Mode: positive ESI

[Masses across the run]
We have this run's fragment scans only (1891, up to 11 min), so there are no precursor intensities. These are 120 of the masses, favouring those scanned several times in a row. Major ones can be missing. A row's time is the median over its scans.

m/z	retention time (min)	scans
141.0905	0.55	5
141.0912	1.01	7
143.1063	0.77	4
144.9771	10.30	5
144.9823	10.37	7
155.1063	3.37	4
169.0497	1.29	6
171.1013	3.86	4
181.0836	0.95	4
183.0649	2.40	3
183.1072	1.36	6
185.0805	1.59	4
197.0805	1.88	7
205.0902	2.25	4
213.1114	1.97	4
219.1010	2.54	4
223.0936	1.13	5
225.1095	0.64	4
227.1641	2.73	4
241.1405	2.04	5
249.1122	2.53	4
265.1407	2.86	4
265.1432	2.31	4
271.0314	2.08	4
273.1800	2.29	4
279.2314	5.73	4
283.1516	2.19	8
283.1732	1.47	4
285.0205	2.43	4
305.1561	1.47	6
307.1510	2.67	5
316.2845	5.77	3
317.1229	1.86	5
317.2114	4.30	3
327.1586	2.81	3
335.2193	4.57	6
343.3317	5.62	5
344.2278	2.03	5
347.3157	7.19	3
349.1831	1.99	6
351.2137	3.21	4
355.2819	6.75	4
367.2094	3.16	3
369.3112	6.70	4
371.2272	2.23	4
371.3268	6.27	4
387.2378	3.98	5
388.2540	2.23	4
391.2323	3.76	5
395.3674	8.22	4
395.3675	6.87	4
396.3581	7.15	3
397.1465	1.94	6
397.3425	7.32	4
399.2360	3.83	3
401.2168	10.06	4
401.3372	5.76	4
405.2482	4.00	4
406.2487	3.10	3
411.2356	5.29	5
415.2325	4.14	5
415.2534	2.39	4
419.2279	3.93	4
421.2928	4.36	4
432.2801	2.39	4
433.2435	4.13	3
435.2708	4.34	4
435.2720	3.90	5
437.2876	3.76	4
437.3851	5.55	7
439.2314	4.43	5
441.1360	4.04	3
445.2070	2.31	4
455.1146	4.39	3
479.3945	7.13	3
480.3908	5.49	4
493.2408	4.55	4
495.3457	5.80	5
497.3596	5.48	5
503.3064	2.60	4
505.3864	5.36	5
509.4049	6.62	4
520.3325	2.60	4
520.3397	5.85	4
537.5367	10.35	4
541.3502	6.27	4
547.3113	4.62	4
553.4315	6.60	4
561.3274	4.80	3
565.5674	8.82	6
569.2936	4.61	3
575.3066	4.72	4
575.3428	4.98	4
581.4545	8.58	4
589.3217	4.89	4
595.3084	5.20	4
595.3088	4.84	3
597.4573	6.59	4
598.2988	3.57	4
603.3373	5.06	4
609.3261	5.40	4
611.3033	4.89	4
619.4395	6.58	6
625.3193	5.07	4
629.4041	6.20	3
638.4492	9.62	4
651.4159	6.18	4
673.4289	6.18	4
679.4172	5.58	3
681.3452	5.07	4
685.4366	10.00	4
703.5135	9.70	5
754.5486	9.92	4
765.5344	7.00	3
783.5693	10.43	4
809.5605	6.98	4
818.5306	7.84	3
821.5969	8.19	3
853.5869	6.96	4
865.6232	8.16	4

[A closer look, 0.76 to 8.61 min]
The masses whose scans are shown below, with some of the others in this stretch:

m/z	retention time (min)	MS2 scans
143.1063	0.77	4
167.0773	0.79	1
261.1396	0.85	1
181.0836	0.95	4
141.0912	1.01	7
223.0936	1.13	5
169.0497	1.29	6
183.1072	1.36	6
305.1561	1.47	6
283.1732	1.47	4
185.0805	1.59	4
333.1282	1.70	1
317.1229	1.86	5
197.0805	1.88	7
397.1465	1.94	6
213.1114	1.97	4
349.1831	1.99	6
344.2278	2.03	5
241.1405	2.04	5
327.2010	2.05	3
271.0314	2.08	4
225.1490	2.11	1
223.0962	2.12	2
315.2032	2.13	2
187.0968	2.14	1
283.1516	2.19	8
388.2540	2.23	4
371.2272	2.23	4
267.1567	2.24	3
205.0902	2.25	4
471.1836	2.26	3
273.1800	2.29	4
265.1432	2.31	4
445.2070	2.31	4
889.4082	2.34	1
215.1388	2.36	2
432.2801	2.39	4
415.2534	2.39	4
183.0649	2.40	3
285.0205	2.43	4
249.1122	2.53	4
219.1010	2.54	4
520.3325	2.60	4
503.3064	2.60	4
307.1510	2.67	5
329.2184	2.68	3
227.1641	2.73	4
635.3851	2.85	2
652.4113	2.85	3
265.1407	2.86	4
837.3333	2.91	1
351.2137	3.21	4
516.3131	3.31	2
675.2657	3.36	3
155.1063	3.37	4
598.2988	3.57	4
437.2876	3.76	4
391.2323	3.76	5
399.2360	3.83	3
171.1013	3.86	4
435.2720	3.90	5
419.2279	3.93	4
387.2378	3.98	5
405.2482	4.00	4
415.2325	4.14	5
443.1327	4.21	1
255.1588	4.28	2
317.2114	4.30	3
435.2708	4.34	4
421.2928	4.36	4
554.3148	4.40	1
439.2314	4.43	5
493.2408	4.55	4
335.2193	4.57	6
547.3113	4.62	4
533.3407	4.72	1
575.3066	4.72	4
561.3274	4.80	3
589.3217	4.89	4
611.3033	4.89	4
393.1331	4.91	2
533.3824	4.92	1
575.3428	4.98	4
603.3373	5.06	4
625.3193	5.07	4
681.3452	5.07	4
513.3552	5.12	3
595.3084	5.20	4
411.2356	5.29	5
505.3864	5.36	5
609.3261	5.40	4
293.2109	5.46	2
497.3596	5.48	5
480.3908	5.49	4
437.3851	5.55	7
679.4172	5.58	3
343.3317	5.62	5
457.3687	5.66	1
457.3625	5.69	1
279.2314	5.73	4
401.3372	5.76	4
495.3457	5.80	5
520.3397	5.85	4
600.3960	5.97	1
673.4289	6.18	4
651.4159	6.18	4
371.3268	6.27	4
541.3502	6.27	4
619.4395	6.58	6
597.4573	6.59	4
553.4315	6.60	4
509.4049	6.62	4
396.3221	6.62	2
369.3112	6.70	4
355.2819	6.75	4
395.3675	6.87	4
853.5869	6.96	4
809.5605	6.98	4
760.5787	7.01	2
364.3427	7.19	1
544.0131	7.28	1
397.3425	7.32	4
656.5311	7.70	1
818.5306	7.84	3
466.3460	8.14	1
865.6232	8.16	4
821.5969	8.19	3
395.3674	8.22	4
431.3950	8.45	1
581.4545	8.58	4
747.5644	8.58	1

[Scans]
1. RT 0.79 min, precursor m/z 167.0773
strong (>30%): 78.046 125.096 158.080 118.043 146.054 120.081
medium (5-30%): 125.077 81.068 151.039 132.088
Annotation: Fragments with one fitting formula: 120.081 C8H10N+. Commonly read as 120.081 (phenylalanine immonium), though other structures fit. Formula: undetermined. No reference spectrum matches.

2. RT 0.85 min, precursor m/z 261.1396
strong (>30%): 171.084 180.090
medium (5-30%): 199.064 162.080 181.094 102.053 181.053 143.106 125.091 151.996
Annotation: Formula: undetermined. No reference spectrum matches.

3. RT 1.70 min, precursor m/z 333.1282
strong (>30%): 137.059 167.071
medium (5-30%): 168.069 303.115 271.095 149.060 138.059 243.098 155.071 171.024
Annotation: Formula: undetermined. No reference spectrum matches.

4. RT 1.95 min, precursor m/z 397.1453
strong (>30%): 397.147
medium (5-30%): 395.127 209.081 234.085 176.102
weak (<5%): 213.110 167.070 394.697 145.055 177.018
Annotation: Tentative composition C17H26NaO9+. This scan alone may not settle the call.

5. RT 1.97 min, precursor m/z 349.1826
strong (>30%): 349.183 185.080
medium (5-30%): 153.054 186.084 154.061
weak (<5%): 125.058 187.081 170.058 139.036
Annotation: Tentatively heptaethylene glycol, OCCOCCOCCOCCOCCOCCOCCO (C14H30O8, [M+Na]+). This ion alone may not settle the call. (p = 0.51).
Peaks: m/z 185.080 C9H13O4+; m/z 154.061 C8H10O3+•; m/z 153.054 C8H9O3+; m/z 125.058 C5H10NaO2+

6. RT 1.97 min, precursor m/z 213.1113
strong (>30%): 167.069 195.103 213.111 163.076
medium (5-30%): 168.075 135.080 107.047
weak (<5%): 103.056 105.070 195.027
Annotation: Tentatively 4-(3-hydroxypropyl)-2,6-dimethoxyphenol, COc1cc(CCCO)cc(OC)c1O (C11H16O4, [M+H]+).

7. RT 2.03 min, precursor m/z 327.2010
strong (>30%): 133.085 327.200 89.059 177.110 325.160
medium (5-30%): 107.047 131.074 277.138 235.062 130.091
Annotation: Elutes with scan 5, and together they fit one molecule, C14H30O8, as [M+Na]+ there and [M+H]+ here. C14H30O8, seen as [M+H]+; assigned to heptaethylene glycol, OCCOCCOCCOCCOCCOCCOCCO. (p = 1.00). Likely class: Organooxygen compounds.
Possible structures for C14H30O8 [M+H]+ (probability): heptaethylene glycol, OCCOCCOCCOCCOCCOCCOCCO 1.00; other 0.00
Peaks: m/z 327.200 C14H31O8+ (precursor); m/z 133.085 C6H13O3+ (*CCOCCOCCO); m/z 89.059 C4H9O2+ (*CCOCCO)

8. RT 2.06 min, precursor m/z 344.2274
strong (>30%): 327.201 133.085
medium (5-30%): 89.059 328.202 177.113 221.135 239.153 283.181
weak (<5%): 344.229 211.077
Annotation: Appears at about the same time as scan 7, and together they fit one molecule, C14H30O8, as [M+H]+ there and [M+NH4]+ here. Tentatively heptaethylene glycol, OCCOCCOCCOCCOCCOCCOCCO (C14H30O8, [M+NH4]+). This scan alone may not settle the call. (p = 0.57).
Possible structures for C14H30O8 [M+NH4]+ (probability): heptaethylene glycol, OCCOCCOCCOCCOCCOCCOCCO 0.57; other 0.43
Peaks: m/z 344.229 C14H34NO8+ (precursor); m/z 327.201 C14H31O8+ loss of NH3; m/z 133.085 C6H13O3+; m/z 89.059 C4H9O2+

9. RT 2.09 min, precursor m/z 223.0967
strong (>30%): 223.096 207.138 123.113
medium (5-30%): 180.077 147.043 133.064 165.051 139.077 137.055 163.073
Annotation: The ion is C12H15O4+.

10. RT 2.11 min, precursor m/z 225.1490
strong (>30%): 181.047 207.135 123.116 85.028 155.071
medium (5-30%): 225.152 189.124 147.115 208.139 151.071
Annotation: The ion is C13H21O3+. This scan alone may not settle the call.

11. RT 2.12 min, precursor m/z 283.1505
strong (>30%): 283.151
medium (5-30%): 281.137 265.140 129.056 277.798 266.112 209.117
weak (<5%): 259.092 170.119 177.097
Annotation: Tentative composition C13H24NaO5+. This scan alone may not settle the call.

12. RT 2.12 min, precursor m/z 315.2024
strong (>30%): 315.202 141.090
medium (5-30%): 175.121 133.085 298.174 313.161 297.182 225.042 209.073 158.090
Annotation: Tentative composition C14H27N4O4+. This scan alone may not settle the call.

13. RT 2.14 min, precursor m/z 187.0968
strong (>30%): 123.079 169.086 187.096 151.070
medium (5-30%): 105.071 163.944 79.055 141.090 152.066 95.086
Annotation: Ion C9H15O4+, likely [M+H]+ of C9H14O4; structure open. (p = 0.80).
Possible structures for C9H14O4 [M+H]+ (probability): 8,9-dihydroxy-9-methyl-2-oxaspiro[4.4]nonan-1-one, CC1(O)C(O)CCC12CCOC2=O 0.07; dihydroaspyrone, CC(O)CC1=CC(O)C(C)OC1=O 0.03; other 0.90
Peaks: m/z 187.096 C9H15O4+ (precursor); m/z 169.086 C9H13O3+ loss of H2O; m/z 141.090 C8H13O2+ loss of CH2O2; m/z 123.079 C8H11O+ loss of CH2O2 + H2O; m/z 105.071 C8H9+

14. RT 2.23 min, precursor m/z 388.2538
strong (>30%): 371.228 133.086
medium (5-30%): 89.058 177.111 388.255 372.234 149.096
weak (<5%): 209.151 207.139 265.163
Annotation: [M+NH4]+ of C16H34O9, probably Octaethylene glycol, OCCOCCOCCOCCOCCOCCOCCOCCO. This scan alone may not settle the call. (p = 0.78).
Possible structures for C16H34O9 [M+NH4]+ (probability): Octaethylene glycol, OCCOCCOCCOCCOCCOCCOCCOCCO 0.78; other 0.22
Peaks: m/z 388.255 C16H38NO9+ (precursor); m/z 371.228 C16H35O9+ loss of NH3; m/z 207.139 C13H19O2+; m/z 177.111 C8H17O4+ (*CCOCCOCCOCCO); m/z 149.096 C10H13O+; m/z 133.086 C6H13O3+ (*CCOCCOCCO)

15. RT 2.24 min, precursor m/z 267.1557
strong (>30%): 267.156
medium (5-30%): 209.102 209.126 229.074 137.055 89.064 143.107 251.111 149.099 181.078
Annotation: Tentative composition C13H24NaO4+. This scan alone may not settle the call.

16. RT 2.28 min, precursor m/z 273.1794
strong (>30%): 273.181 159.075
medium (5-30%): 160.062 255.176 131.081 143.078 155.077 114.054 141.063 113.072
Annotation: Tentative composition C13H25N2O4+. This scan alone may not settle the call.

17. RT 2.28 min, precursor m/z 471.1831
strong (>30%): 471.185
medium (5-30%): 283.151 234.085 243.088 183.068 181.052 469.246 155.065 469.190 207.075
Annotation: Tentative composition C20H32NaO11+. This ion alone may not settle the call.

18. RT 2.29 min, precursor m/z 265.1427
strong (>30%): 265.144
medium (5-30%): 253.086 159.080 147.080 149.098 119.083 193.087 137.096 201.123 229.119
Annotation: Tentative composition C15H21O4+.

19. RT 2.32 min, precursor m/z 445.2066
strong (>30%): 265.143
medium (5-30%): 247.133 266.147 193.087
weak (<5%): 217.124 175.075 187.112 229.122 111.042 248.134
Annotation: Level 2: C21H32O10 | [M+H]+ | CC(C=CC1(O)C2(C)COC1(C)CC(OC1OC(CO)C(O)C(O)C1O)C2)=CC(=O)O Stereochemistry is not determined.
Peaks: m/z 265.143 C15H21O4+ loss of C6H12O6; m/z 247.133 C15H19O3+ loss of C6H14O7; m/z 229.122 C15H17O2+; m/z 187.112 C13H15O+

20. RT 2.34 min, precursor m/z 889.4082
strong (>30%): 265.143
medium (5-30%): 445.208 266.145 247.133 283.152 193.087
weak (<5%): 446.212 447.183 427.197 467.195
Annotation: Appears at about the same time as scan 19, and the two masses fit one molecule, C21H32O10, as [M+H]+ there and [2M+H]+ here. That would make the ion C42H65O20+.
Peaks: m/z 445.208 C21H33O10+; m/z 265.143 C15H21O4+; m/z 247.133 C15H19O3+

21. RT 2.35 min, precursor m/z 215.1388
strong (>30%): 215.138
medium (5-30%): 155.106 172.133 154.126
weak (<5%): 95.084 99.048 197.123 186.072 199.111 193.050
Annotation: Ion C10H19N2O3+, likely [M+H]+ of C10H18N2O3; structure open.

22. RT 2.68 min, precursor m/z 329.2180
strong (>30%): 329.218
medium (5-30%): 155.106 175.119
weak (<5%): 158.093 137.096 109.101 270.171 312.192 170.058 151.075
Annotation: Ion C15H29N4O4+, likely [M+H]+ of C15H28N4O4; structure open. (p = 0.97). Likely class: Carboxylic acids and derivatives.
Peaks: m/z 329.218 C15H29N4O4+ (precursor); m/z 312.192 C15H26N3O4+ loss of NH3; m/z 175.119 C6H15N4O2+ loss of C9H14O2; m/z 158.093 C6H12N3O2+ loss of C9H17NO2; m/z 155.106 C9H15O2+ loss of C6H14N4O2; m/z 151.075 C9H11O2+ loss of C6H18N4O2; m/z 137.096 C9H13O+ loss of C6H16N4O3; m/z 109.101 C8H13+

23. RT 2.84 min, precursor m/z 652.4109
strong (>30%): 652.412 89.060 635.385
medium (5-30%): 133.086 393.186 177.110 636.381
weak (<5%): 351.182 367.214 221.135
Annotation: The ion is C28H62NO15+. (p = 0.99). Likely class: Organooxygen compounds.
Peaks: m/z 652.412 C28H62NO15+ (precursor); m/z 636.381 C27H58NO15+ loss of CH4; m/z 635.385 C28H59O15+ loss of NH3; m/z 351.182 C22H25NO3+•; m/z 133.086 C6H13O3+; m/z 89.060 C4H9O2+

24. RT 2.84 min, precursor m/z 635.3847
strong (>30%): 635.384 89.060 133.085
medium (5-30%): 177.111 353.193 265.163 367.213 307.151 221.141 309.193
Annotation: [M+H]+ of C28H58O15, probably HO-PEG14-OH, OCCOCCOCCOCCOCCOCCOCCOCCOCCOCCOCCOCCOCCOCCO. (p = 0.78). Likely class: Organooxygen compounds. This scan alone may not settle the call.
Possible structures for C28H58O15 [M+H]+ (probability): HO-PEG14-OH, OCCOCCOCCOCCOCCOCCOCCOCCOCCOCCOCCOCCOCCOCCO 0.78; COC(COCCO)COCC(COCC(COCC(COCC(COCC(COCCO)OC)OC)OC)OC)OC 0.04; other 0.18
Peaks: m/z 635.384 C28H59O15+ (precursor); m/z 265.163 C12H25O6+ (*CCOCCOCCOCCOCCOCCO); m/z 133.085 C6H13O3+ (*CCOCCOCCO); m/z 89.060 C4H9O2+ (*CCOCCO)

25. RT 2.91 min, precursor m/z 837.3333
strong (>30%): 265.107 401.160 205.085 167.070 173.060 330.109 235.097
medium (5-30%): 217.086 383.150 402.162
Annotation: The ion is C44H53O16+. (p = 1.00).
Peaks: m/z 401.160 C22H25O7+; m/z 383.150 C22H23O6+; m/z 330.109 C18H18O6+•; m/z 265.107 C14H17O5+; m/z 235.097 C13H15O4+; m/z 217.086 C13H13O3+; m/z 205.085 C12H13O3+; m/z 173.060 C11H9O2+; m/z 167.070 C9H11O3+

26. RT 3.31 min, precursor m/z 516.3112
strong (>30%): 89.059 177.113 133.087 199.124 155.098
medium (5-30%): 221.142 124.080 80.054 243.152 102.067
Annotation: Fragments with one fitting formula: 89.059 C4H9O2+. Commonly read as 89.059 (polyethylene glycol unit), though other structures fit. Formula: undetermined. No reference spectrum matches.

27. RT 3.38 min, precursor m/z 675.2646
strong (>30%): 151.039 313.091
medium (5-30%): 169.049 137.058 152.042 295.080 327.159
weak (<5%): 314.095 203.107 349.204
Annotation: Ion C34H43O14+, likely [M+H]+ of C34H42O14; structure open. (p = 0.94). Likely class: Lignan glycosides.
Possible structures for C34H42O14 [M+H]+ (probability): COc1cc(CC(CO)C(CO)Cc2ccc(OC3OC(COC(=O)c4ccc(O)c(OC)c4)C(O)C(O)C3O)c(OC)c2)ccc1O 0.44; other 0.56
Peaks: m/z 327.159 C20H23O4+; m/z 313.091 C14H17O8+; m/z 295.080 C14H15O7+; m/z 169.049 C8H9O4+; m/z 151.039 C8H7O3+

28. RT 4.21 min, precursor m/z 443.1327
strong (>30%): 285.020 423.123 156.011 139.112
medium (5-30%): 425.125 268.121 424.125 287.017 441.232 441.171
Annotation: Fragments with one fitting formula: 139.112 C9H15O+. Ranked ion formulas (unconfirmed): C25H17F2N4O2+ 0.25. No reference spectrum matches.

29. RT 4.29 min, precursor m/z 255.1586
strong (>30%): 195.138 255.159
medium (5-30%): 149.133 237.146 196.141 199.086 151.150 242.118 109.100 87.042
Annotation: The ion is C14H23O4+. (p = 0.95).
Peaks: m/z 255.159 C14H23O4+ (precursor); m/z 195.138 C12H19O2+ loss of C2H4O2; m/z 149.133 C11H17+ loss of C3H6O4

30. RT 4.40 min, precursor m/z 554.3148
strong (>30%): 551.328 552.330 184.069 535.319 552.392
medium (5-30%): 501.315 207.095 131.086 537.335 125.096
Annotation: Fragments with one fitting formula: 125.096 C8H13O+. Formula: undetermined. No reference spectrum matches.

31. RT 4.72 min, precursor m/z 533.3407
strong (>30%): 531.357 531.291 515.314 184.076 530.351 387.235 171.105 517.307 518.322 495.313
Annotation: Formula: undetermined. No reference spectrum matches.

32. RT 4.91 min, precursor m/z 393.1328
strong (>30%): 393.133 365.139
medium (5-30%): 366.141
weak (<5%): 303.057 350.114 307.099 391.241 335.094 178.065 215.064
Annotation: The ion is C23H21O6+. (p = 0.98).
Possible structures for C23H22O7 [M+H-H2O]+ (probability): Tephrosin, COc1cc2c(cc1OC)C1(O)C(=O)c3ccc4c(c3OC1CO2)C=CC(C)(C)O4 0.07; Sarcolobine, COc1cc2c(cc1OC)C1(O)C(=O)c3ccc4c(c3OC1CO2)C1C(O4)C1(C)C 0.04; COc1cc2c(cc1OC)C1(O)C(=O)c3ccc4oc(C(C)C)cc4c3OC1CO2 0.03; other 0.86
Peaks: m/z 393.133 C23H21O6+ (precursor); m/z 365.139 C22H21O5+ loss of CO

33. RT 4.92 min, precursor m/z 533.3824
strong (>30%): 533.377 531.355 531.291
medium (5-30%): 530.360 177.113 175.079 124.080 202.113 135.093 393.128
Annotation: Formula: undetermined. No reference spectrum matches.

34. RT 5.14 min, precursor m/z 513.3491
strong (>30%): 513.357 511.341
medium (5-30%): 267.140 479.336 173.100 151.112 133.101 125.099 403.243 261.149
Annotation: Fragments with one fitting formula: 151.112 C10H15O+, 133.101 C10H13+. Formula: undetermined. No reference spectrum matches.

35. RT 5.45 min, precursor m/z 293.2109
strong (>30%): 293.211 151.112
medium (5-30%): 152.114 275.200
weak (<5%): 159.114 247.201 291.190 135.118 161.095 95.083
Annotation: The ion is C18H29O3+. (p = 0.98).
Possible structures for C18H28O3 [M+H]+ (probability): Mueggelone, CCC=CCC1OC1C=CC1CCCCCCCC(=O)O1 0.20; 12,13(S)-EOTrE, CCC=CCC1OC1=CC=CCCCCCCCC(=O)O 0.07; C=C(C)C1OOC2(OC1C(C)C)C1CC3CC(C1)CC2C3 0.04; other 0.69
Peaks: m/z 293.211 C18H29O3+ (precursor); m/z 275.200 C18H27O2+ loss of H2O; m/z 161.095 C11H13O+ loss of C7H16O2; m/z 151.112 C10H15O+ loss of C8H14O2

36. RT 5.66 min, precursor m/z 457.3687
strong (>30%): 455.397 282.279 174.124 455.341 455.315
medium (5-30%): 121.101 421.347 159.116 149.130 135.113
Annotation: Tentative composition C30H49O3+. Some main peaks are unassigned, so the spectrum may be mixed.

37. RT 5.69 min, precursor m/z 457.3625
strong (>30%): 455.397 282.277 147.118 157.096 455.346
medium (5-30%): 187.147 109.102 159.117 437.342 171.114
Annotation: Fragments with one fitting formula: 159.117 C12H15+. Formula: undetermined. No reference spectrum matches.

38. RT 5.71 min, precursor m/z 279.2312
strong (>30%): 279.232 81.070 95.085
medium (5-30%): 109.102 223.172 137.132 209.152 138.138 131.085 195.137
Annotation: The ion is C18H31O2+. (p = 1.00).
Peaks: m/z 279.232 C18H31O2+ (precursor); m/z 209.152 C13H21O2+ loss of C5H10; m/z 195.137 C12H19O2+ loss of C6H12; m/z 137.132 C10H17+ loss of C8H14O2; m/z 131.085 C10H11+; m/z 109.102 C8H13+ loss of C10H18O2; m/z 95.085 C7H11+ loss of C11H20O2; m/z 81.070 C6H9+ loss of C12H22O2

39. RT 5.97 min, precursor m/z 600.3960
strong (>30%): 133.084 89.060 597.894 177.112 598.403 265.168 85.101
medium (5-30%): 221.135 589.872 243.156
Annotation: Fragments with one fitting formula: 89.060 C4H9O2+, 85.101 C6H13+. Commonly read as 89.060 (polyethylene glycol unit), though other structures fit. Formula: undetermined. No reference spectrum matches.

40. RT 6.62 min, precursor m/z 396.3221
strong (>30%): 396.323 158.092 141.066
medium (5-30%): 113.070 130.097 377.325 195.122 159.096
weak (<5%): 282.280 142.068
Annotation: Tentative composition C22H42N3O3+. (p = 0.74). Likely class: Carboxylic acids and derivatives.
Peaks: m/z 396.323 C22H42N3O3+ (precursor); m/z 158.092 C6H12N3O2+; m/z 141.066 C6H9N2O2+; m/z 130.097 C5H12N3O+; m/z 113.070 C5H9N2O+

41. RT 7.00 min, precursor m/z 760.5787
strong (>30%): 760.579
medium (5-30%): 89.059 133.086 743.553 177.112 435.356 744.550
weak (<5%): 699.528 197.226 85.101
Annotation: The ion is C38H82NO13+. (p = 0.96). Likely class: Organooxygen compounds.
Peaks: m/z 760.579 C38H82NO13+ (precursor); m/z 743.553 C38H79O13+ loss of NH3; m/z 197.226 C14H29+; m/z 177.112 C8H17O4+; m/z 133.086 C6H13O3+; m/z 89.059 C4H9O2+; m/z 85.101 C6H13+

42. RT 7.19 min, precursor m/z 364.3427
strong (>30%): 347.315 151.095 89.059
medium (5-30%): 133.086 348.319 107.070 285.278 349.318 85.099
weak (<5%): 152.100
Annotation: Ion C20H46NO4+, likely [M+NH4]+ of C20H42O4; structure open. (p = 0.96). Likely class: Organooxygen compounds.
Possible structures for C20H42O4 [M+NH4]+ (probability): 2-[2-(2-tetradecoxyethoxy)ethoxy]ethanol, CCCCCCCCCCCCCCOCCOCCOCCO 0.47; other 0.53
Peaks: m/z 347.315 C20H43O4+ loss of NH3; m/z 285.278 C18H37O2+; m/z 151.095 C6H15O4+; m/z 107.070 C4H11O3+

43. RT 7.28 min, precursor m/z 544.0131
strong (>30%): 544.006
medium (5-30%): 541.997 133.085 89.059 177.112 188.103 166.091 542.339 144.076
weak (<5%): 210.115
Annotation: Fragments with one fitting formula: 144.076 C5H10N3O2+, 89.059 C4H9O2+. Commonly read as 89.059 (polyethylene glycol unit), though other structures fit. Formula: undetermined. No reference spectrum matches.

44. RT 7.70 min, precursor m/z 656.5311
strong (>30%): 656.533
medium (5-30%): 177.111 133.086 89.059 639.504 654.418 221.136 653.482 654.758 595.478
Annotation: The ion is C34H74NO10+. (p = 0.98). Likely class: Organooxygen compounds.
Peaks: m/z 656.533 C34H74NO10+ (precursor); m/z 639.504 C34H71O10+ loss of NH3; m/z 595.478 C32H67O9+ loss of C2H7NO

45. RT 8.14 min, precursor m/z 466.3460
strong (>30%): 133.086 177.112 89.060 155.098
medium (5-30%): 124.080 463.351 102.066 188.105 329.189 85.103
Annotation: Fragments with one fitting formula: 133.086 C6H13O3+, 89.060 C4H9O2+. Commonly read as 133.086 (polyethylene glycol unit), 89.060 (polyethylene glycol unit), though other structures fit. Formula: undetermined. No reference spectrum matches.

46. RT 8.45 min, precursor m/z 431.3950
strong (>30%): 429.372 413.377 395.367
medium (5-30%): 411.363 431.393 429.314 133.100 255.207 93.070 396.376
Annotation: Fragments with one fitting formula: 133.100 C10H13+, 93.070 C7H9+. Formula: undetermined. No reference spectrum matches.

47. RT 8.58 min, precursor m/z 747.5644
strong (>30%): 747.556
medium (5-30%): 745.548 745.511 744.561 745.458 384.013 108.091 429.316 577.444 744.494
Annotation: Formula: undetermined. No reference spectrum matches.

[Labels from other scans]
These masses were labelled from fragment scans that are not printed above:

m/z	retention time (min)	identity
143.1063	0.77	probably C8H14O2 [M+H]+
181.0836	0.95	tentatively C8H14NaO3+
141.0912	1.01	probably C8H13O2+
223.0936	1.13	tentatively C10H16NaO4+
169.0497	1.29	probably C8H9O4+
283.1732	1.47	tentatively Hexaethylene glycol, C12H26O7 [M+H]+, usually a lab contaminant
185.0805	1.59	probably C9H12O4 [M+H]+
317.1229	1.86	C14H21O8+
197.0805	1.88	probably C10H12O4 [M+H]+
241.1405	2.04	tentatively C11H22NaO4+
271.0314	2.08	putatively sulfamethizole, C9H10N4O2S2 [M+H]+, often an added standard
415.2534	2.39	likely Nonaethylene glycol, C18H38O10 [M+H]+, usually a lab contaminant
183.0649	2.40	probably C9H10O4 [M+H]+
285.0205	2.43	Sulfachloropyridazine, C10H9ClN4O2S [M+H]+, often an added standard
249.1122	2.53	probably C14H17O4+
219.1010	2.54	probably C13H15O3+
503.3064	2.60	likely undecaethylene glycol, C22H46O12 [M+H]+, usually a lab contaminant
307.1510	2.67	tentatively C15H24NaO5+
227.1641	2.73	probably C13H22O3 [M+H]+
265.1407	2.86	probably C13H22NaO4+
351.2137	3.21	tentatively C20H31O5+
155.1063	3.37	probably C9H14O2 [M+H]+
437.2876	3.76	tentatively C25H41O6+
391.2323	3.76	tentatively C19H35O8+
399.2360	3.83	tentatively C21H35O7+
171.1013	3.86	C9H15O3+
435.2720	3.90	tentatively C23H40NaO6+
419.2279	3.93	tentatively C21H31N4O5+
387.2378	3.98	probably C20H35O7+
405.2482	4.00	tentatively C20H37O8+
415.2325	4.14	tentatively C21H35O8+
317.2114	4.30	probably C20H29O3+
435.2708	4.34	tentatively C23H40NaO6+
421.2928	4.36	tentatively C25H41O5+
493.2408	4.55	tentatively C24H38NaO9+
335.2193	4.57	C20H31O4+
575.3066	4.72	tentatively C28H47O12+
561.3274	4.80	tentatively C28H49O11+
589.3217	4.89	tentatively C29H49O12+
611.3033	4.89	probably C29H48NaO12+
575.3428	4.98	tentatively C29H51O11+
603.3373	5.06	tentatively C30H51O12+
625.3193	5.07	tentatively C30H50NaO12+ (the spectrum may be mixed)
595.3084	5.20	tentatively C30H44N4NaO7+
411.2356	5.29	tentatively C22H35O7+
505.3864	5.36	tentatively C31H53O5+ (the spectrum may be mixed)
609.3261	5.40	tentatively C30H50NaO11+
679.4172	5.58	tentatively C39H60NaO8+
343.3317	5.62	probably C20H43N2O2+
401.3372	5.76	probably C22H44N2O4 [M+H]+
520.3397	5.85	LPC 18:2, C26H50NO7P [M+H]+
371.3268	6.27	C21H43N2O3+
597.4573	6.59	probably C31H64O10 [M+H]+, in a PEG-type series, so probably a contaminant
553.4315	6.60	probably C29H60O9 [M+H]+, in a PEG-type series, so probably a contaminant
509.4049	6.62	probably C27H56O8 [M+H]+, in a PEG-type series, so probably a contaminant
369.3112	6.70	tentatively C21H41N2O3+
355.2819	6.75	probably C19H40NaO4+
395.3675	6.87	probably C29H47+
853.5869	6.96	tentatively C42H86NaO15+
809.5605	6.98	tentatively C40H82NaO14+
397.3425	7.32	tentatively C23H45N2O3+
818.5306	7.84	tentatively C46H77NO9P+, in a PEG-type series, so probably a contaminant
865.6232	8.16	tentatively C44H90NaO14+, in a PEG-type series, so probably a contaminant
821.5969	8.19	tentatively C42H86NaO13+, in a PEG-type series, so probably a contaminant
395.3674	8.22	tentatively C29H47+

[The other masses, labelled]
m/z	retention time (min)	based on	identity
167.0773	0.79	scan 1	unknown
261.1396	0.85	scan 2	unknown
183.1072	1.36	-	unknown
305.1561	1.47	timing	probably [M+Na]+ of the molecule that gives 283.1732 (tentatively Hexaethylene glycol), usually a lab contaminant
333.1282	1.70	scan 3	unknown
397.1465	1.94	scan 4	tentatively C17H26NaO9+
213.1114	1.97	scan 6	tentatively 4-(3-hydroxypropyl)-2,6-dimethoxyphenol, C11H16O4 [M+H]+
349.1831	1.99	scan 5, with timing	probably [M+Na]+ of the molecule that gives 327.2010 (heptaethylene glycol), usually a lab contaminant
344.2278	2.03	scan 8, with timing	probably [M+NH4]+ of the molecule that gives 327.2010 (heptaethylene glycol), usually a lab contaminant
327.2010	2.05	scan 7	heptaethylene glycol, C14H30O8 [M+H]+, usually a lab contaminant
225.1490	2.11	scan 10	probably C13H21O3+
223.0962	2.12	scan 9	probably C12H15O4+
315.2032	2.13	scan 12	tentatively C14H27N4O4+
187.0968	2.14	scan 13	probably C9H14O4 [M+H]+
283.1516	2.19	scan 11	tentatively C13H24NaO5+
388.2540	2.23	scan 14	likely Octaethylene glycol, C16H34O9 [M+NH4]+, usually a lab contaminant
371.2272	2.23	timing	probably [M+H]+ of the molecule that gives 388.2540 (likely Octaethylene glycol), usually a lab contaminant
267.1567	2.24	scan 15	tentatively C13H24NaO4+
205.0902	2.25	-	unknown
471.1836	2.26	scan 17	tentatively C20H32NaO11+
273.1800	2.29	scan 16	tentatively C13H25N2O4+
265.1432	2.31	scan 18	tentatively C15H21O4+
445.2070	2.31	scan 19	putatively CC(C=CC1(O)C2(C)COC1(C)CC(OC1OC(CO)C(O)C(O)C1O)C2)=CC(=O)O or an isomer, C21H32O10 [M+H]+
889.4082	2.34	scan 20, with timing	probably [2M+H]+ of the molecule that gives 445.2070 (C21H32O10)
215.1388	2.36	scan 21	probably C10H18N2O3 [M+H]+
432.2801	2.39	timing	probably [M+NH4]+ of the molecule that gives 415.2534 (likely Nonaethylene glycol), usually a lab contaminant
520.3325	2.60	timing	probably [M+NH4]+ of the molecule that gives 503.3064 (likely undecaethylene glycol), usually a lab contaminant
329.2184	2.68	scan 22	probably C15H28N4O4 [M+H]+
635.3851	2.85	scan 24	likely HO-PEG14-OH, C28H58O15 [M+H]+, usually a lab contaminant
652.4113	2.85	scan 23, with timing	probably [M+NH4]+ of the molecule that gives 635.3851 (likely HO-PEG14-OH), usually a lab contaminant
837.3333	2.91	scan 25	C44H53O16+
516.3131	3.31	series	likely a PEG-type polymer or detergent, one of a series 44.026 Da apart in neutral mass
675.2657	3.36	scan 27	probably C34H42O14 [M+H]+
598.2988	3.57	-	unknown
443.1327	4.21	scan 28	unknown
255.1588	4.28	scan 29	C14H23O4+
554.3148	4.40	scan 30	unknown
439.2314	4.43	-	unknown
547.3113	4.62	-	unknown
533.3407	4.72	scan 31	unknown
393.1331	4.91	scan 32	C23H21O6+
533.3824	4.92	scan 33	unknown
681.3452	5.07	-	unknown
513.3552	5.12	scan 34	unknown
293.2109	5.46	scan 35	C18H29O3+
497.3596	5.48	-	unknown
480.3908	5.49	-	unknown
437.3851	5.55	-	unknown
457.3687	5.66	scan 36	tentatively C30H49O3+ (the spectrum may be mixed)
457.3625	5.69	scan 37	unknown
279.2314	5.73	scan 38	C18H31O2+
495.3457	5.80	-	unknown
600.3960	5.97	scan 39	unknown
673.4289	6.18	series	likely a PEG-type polymer or detergent, one of a series 44.026 Da apart in neutral mass
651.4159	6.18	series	likely a PEG-type polymer or detergent, one of a series 44.026 Da apart in neutral mass
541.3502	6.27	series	likely a PEG-type polymer or detergent, one of a series 44.026 Da apart in neutral mass
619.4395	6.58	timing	probably [M+Na]+ of the molecule that gives 597.4573 (C31H64O10), in a PEG-type series, so probably a contaminant
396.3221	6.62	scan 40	tentatively C22H42N3O3+
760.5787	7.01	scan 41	C38H82NO13+
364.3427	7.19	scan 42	probably C20H42O4 [M+NH4]+
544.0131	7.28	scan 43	unknown
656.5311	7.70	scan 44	C34H74NO10+
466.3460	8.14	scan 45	unknown
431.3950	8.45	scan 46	unknown
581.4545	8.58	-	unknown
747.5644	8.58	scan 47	unknown

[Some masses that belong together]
- At 1.47 min, 2 masses probably come from one molecule, tentatively Hexaethylene glycol (C12H26O7), usually a lab contaminant: 283.1732 [M+H]+ and 305.1561 [M+Na]+.
- At 2.05 min, 3 masses probably come from one molecule, heptaethylene glycol (C14H30O8), usually a lab contaminant: 327.2010 [M+H]+, 349.1831 [M+Na]+ and 344.2278 [M+NH4]+.
- At 2.23 min, 2 masses probably come from one molecule, likely Octaethylene glycol (C16H34O9), usually a lab contaminant: 388.2540 [M+NH4]+ and 371.2272 [M+H]+.
- At 2.31 min, 2 masses probably come from one molecule, putatively CC(C=CC1(O)C2(C)COC1(C)CC(OC1OC(CO)C(O)C(O)C1O)C2)=CC(=O)O or an isomer (C21H32O10): 445.2070 [M+H]+ and 889.4082 [2M+H]+.
- At 2.39 min, 2 masses probably come from one molecule, likely Nonaethylene glycol (C18H38O10), usually a lab contaminant: 415.2534 [M+H]+ and 432.2801 [M+NH4]+.
- At 2.60 min, 2 masses probably come from one molecule, likely undecaethylene glycol (C22H46O12), usually a lab contaminant: 503.3064 [M+H]+ and 520.3325 [M+NH4]+.
- At 2.85 min, 2 masses probably come from one molecule, likely HO-PEG14-OH (C28H58O15), usually a lab contaminant: 635.3851 [M+H]+ and 652.4113 [M+NH4]+.
- At 6.59 min, 2 masses probably come from one molecule, C31H64O10, in a PEG-type series, so probably a contaminant: 597.4573 [M+H]+ and 619.4395 [M+Na]+.